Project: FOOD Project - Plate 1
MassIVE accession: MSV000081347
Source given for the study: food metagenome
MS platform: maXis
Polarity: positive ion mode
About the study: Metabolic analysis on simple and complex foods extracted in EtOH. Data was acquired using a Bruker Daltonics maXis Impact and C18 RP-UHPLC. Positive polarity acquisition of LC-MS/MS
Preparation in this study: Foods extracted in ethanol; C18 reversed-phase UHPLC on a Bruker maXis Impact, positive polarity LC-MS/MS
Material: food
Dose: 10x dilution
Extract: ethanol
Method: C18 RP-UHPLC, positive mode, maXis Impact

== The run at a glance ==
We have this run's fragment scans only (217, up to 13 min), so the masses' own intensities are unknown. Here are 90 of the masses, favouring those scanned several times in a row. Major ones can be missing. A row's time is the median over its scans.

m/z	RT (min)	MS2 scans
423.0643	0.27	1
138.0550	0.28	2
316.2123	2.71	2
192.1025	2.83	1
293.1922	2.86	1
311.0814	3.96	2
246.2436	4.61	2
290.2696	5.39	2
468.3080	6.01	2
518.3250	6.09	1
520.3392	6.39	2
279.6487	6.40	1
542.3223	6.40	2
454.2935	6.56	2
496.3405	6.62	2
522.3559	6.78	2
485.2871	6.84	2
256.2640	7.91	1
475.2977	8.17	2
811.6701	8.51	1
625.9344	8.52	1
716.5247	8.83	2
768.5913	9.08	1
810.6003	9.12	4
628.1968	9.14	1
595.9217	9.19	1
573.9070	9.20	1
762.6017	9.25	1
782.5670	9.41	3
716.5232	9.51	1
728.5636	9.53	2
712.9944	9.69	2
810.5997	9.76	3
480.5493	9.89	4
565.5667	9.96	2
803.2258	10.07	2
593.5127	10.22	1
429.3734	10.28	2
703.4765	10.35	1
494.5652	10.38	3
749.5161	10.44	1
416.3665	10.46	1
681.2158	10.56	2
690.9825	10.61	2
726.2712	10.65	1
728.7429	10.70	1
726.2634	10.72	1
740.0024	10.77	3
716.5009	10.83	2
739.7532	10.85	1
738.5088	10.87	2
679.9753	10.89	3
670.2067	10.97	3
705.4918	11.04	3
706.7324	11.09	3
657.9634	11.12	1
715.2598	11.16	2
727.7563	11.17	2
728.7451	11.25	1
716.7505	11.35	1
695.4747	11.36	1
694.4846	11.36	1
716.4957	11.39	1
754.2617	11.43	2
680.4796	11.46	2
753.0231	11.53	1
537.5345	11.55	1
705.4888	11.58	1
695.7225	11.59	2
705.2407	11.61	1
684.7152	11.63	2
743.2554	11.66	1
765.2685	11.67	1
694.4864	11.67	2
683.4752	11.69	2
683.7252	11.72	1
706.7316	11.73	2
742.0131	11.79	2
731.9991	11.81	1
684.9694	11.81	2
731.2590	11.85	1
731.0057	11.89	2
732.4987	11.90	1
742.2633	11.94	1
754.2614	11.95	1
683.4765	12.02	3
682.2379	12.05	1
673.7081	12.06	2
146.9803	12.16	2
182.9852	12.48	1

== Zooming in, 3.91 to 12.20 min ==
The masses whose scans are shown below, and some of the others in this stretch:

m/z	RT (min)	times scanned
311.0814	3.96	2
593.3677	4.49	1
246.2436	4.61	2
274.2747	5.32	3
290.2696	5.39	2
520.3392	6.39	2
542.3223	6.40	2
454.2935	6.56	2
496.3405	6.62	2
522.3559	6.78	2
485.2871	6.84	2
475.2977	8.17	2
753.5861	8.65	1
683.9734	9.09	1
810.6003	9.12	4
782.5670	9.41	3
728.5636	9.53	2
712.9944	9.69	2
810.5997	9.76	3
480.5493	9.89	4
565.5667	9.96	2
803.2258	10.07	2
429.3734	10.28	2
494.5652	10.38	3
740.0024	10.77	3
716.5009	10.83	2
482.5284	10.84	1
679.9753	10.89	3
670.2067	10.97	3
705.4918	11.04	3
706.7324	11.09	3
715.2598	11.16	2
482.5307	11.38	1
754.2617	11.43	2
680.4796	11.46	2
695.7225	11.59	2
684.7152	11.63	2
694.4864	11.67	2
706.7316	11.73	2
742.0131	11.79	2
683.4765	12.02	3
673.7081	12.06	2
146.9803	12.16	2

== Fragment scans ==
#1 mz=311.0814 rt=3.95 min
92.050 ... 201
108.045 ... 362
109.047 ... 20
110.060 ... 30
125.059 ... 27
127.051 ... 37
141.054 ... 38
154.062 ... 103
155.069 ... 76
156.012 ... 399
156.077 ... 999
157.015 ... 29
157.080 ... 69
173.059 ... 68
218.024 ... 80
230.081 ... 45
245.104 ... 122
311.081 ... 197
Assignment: Likely Sulfadimethoxine, COc1cc(NS(=O)(=O)c2ccc(N)cc2)nc(OC)n1 (C12H14N4O4S, [M+H]+).
Peak formulas, by exact mass: m/z 311.081 C12H15N4O4S+ precursor; m/z 245.104 C12H13N4O2+ loss of H2O2S; m/z 218.024 C6H8N3O4S+ (*S(=O)(=O)Nc1cc(OC)nc(OC)n1); m/z 156.077 C6H10N3O2+ (*Nc1cc(OC)nc(OC)n1); m/z 156.012 C6H6NO2S+ (*S(=O)(=O)c1ccc(N)cc1); m/z 154.062 C6H8N3O2+ (*Nc1cc(OC)nc(OC)n1); m/z 108.045 C6H6NO+; m/z 92.050 C6H6N+ (*c1ccc(N)cc1)
Possible structures for C12H14N4O4S [M+H]+ (probability): Sulfadimethoxine, COc1cc(NS(=O)(=O)c2ccc(N)cc2)nc(OC)n1, p=0.79; sulphamoprine, COc1cc(OC)nc(NS(=O)(=O)c2ccc(N)cc2)n1, p=0.09; Sulfadoxine, COc1ncnc(NS(=O)(=O)c2ccc(N)cc2)c1OC, p=0.05; other, p=0.07

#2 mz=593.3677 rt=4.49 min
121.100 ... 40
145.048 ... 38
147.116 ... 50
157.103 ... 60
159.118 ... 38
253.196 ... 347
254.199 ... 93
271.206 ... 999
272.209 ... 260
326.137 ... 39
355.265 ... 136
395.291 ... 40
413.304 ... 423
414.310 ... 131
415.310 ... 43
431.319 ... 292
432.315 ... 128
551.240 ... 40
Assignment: Ion formula probably C33H53O9+. The call may need more than this one scan.
Peak formulas, by exact mass: m/z 413.304 C27H41O3+; m/z 271.206 C19H27O+; m/z 253.196 C19H25+; m/z 121.100 C9H13+

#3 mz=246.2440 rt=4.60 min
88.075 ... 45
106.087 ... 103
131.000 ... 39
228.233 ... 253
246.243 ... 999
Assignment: Ion formula probably C14H32NO2+.
Peak formulas, by exact mass: m/z 246.243 C14H32NO2+ precursor; m/z 228.233 C14H30NO+ loss of H2O; m/z 106.087 C4H12NO2+; m/z 88.075 C4H10NO+

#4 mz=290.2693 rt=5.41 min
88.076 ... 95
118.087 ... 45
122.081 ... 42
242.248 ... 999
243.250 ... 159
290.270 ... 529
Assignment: C16H36NO3+; most likely C16H35NO3 as [M+H]+. No structure assigned. Class: Organonitrogen compounds.
Peak formulas, by exact mass: m/z 290.270 C16H36NO3+ precursor; m/z 242.248 C15H32NO+ loss of CH4O2; m/z 122.081 C4H12NO3+; m/z 118.087 C5H12NO2+; m/z 88.076 C4H10NO+
Possible structures for C16H35NO3 [M+H]+ (probability): N,N-bis(2-hydroxyethyl)dodecan-1-amine oxide, CCCCCCCCCCCC[N+]([O-])(CCO)CCO, p=0.46; other, p=0.54

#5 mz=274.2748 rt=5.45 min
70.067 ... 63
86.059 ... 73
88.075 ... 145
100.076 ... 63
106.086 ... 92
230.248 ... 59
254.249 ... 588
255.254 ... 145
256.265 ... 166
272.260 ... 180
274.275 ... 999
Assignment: Ion formula C16H36NO2+; adduct and structure open.

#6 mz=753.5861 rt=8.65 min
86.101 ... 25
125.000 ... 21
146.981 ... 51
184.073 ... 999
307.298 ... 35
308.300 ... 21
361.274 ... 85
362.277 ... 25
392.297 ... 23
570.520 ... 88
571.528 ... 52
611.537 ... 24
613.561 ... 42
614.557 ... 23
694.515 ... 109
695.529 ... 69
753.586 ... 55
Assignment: Ion formula probably C41H83N2NaO6P+.
Peak formulas, by exact mass: m/z 753.586 C41H83N2NaO6P+ precursor; m/z 694.515 C38H74NNaO6P+ loss of C3H9N; m/z 570.520 C36H69NNaO2+; m/z 146.981 C2H5NaO4P+

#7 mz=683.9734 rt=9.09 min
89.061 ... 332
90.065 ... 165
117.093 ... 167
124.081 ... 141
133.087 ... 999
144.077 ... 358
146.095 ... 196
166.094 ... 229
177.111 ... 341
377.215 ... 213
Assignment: By mass alone: 144.077 C5H10N3O2+.

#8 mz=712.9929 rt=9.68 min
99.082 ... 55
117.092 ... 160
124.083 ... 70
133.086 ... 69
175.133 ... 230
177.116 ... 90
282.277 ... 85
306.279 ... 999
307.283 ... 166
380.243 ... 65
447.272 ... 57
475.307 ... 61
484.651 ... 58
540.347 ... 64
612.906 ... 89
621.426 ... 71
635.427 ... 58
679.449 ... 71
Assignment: By mass alone: 133.086 C6H13O3+, 117.092 C6H13O2+.

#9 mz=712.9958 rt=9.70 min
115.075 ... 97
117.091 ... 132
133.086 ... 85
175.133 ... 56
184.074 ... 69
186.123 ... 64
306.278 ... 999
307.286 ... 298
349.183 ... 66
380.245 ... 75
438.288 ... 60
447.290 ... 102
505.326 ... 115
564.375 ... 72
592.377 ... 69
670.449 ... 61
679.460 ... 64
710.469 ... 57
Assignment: By mass alone: 117.091 C6H13O2+, 115.075 C6H11O2+.

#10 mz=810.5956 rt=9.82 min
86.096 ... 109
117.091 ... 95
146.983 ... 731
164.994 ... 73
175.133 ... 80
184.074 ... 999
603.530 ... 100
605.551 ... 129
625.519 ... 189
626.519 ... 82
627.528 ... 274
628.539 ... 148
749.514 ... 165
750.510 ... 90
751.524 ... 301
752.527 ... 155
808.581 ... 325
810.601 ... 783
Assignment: Ion formula C44H86NNaO8P+; adduct and structure open. A better scan would help confirm this.
Peak formulas, by exact mass: m/z 810.601 C44H86NNaO8P+ precursor; m/z 751.524 C41H77NaO8P+ loss of C3H9N; m/z 628.539 C35H76NNaO4P+; m/z 175.133 C9H19O3+; m/z 117.091 C6H13O2+; m/z 86.096 C5H12N+

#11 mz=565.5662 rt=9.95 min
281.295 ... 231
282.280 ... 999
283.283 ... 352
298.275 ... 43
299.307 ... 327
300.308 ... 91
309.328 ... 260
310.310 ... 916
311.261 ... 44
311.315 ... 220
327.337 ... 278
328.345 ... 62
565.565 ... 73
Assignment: Likely N-[2-(hexadecanoylamino)ethyl]octadecanamide, CCCCCCCCCCCCCCCCCC(=O)NCCNC(=O)CCCCCCCCCCCCCCC or a close isomer (C36H72N2O2, [M+H]+). Class: Fatty Acyls.
Peak formulas, by exact mass: m/z 565.565 C36H73N2O2+ precursor; m/z 327.337 C20H43N2O+; m/z 310.310 C20H40NO+; m/z 309.328 C20H41N2+; m/z 299.307 C18H39N2O+; m/z 298.275 C18H36NO2+; m/z 282.280 C18H36NO+; m/z 281.295 C18H37N2+

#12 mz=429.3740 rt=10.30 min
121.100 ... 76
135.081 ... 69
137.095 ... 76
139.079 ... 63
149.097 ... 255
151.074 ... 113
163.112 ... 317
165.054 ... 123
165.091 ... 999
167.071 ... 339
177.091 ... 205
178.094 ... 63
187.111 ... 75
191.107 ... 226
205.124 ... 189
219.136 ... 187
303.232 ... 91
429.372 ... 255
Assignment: Ion formula C29H49O2+; adduct and structure open. Class: Prenol lipids. A better scan would help confirm this.
Peak formulas, by exact mass: m/z 429.372 C29H49O2+ precursor; m/z 303.232 C20H31O2+; m/z 191.107 C12H15O2+; m/z 187.111 C13H15O+; m/z 177.091 C11H13O2+; m/z 165.091 C10H13O2+; m/z 163.112 C11H15O+; m/z 135.081 C9H11O+; m/z 121.100 C9H13+

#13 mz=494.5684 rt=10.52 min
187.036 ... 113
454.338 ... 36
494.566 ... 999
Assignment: Ion formula probably C34H72N+. A better scan would help confirm this.

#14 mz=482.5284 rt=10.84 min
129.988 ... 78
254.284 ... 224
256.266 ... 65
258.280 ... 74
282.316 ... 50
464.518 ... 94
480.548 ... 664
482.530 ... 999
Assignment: Reads as inorganic or metal-containing ion.

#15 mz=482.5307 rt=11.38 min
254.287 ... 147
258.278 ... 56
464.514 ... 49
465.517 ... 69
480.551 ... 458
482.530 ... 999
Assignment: Reads as inorganic or metal-containing ion.

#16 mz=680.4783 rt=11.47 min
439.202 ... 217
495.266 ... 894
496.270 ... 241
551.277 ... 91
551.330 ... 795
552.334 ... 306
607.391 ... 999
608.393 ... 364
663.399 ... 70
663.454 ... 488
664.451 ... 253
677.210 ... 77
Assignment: Ion formula probably C42H67NO4P+. Class: Organic phosphoric acids and derivatives.
Peak formulas, by exact mass: m/z 664.451 C41H63NO4P+ loss of CH4; m/z 663.454 C42H64O4P+ loss of NH3; m/z 607.391 C38H56O4P+ loss of C4H11N; m/z 551.330 C34H48O4P+; m/z 495.266 C30H40O4P+; m/z 439.202 C26H32O4P+

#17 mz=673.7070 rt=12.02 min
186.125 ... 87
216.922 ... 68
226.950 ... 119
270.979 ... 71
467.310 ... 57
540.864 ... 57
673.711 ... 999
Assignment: Reads as inorganic or metal-containing ion.

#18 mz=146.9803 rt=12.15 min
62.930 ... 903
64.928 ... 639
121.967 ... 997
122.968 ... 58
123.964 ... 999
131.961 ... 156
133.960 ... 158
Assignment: Reads as inorganic or metal-containing ion.

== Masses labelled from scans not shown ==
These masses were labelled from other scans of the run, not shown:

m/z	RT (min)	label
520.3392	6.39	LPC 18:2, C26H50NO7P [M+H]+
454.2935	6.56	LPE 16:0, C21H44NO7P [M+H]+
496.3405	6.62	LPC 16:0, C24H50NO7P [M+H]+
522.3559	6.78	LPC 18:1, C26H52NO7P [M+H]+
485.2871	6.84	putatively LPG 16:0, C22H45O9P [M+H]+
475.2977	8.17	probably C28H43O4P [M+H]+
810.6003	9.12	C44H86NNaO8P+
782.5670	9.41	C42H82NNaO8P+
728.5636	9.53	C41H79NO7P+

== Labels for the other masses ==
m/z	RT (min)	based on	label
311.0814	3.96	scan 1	likely Sulfadimethoxine, C12H14N4O4S [M+H]+, often an added standard
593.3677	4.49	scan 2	tentatively C33H53O9+
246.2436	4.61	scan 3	tentatively C14H32NO2+
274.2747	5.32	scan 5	probably C16H36NO2+
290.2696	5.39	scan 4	probably C16H35NO3 [M+H]+
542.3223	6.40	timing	probably [M+Na]+ of the molecule that gives 520.3392 (LPC 18:2)
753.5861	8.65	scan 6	tentatively C41H83N2NaO6P+
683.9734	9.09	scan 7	unassigned
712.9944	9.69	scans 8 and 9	unassigned
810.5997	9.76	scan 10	probably C44H86NNaO8P+
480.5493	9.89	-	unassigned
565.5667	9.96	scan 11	likely N-[2-(hexadecanoylamino)ethyl]octadecanamide or an isomer, C36H72N2O2 [M+H]+, usually a lab contaminant
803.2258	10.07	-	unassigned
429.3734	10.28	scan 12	probably C29H49O2+
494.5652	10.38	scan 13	tentatively C34H72N+
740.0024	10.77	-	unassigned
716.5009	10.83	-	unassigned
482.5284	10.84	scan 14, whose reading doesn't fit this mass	unassigned
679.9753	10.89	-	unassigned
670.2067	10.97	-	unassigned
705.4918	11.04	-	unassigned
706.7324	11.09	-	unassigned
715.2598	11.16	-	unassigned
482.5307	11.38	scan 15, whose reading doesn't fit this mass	unassigned
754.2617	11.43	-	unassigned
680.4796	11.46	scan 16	tentatively C42H67NO4P+
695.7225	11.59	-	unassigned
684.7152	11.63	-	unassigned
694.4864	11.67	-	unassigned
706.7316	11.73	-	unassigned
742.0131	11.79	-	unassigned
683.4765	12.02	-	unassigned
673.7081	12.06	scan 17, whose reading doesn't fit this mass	unassigned
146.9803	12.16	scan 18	probably an inorganic or metal-containing ion

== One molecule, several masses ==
- At 6.39 min, 2 masses probably come from one molecule, LPC 18:2 (C26H50NO7P): 520.3392 [M+H]+ and 542.3223 [M+Na]+.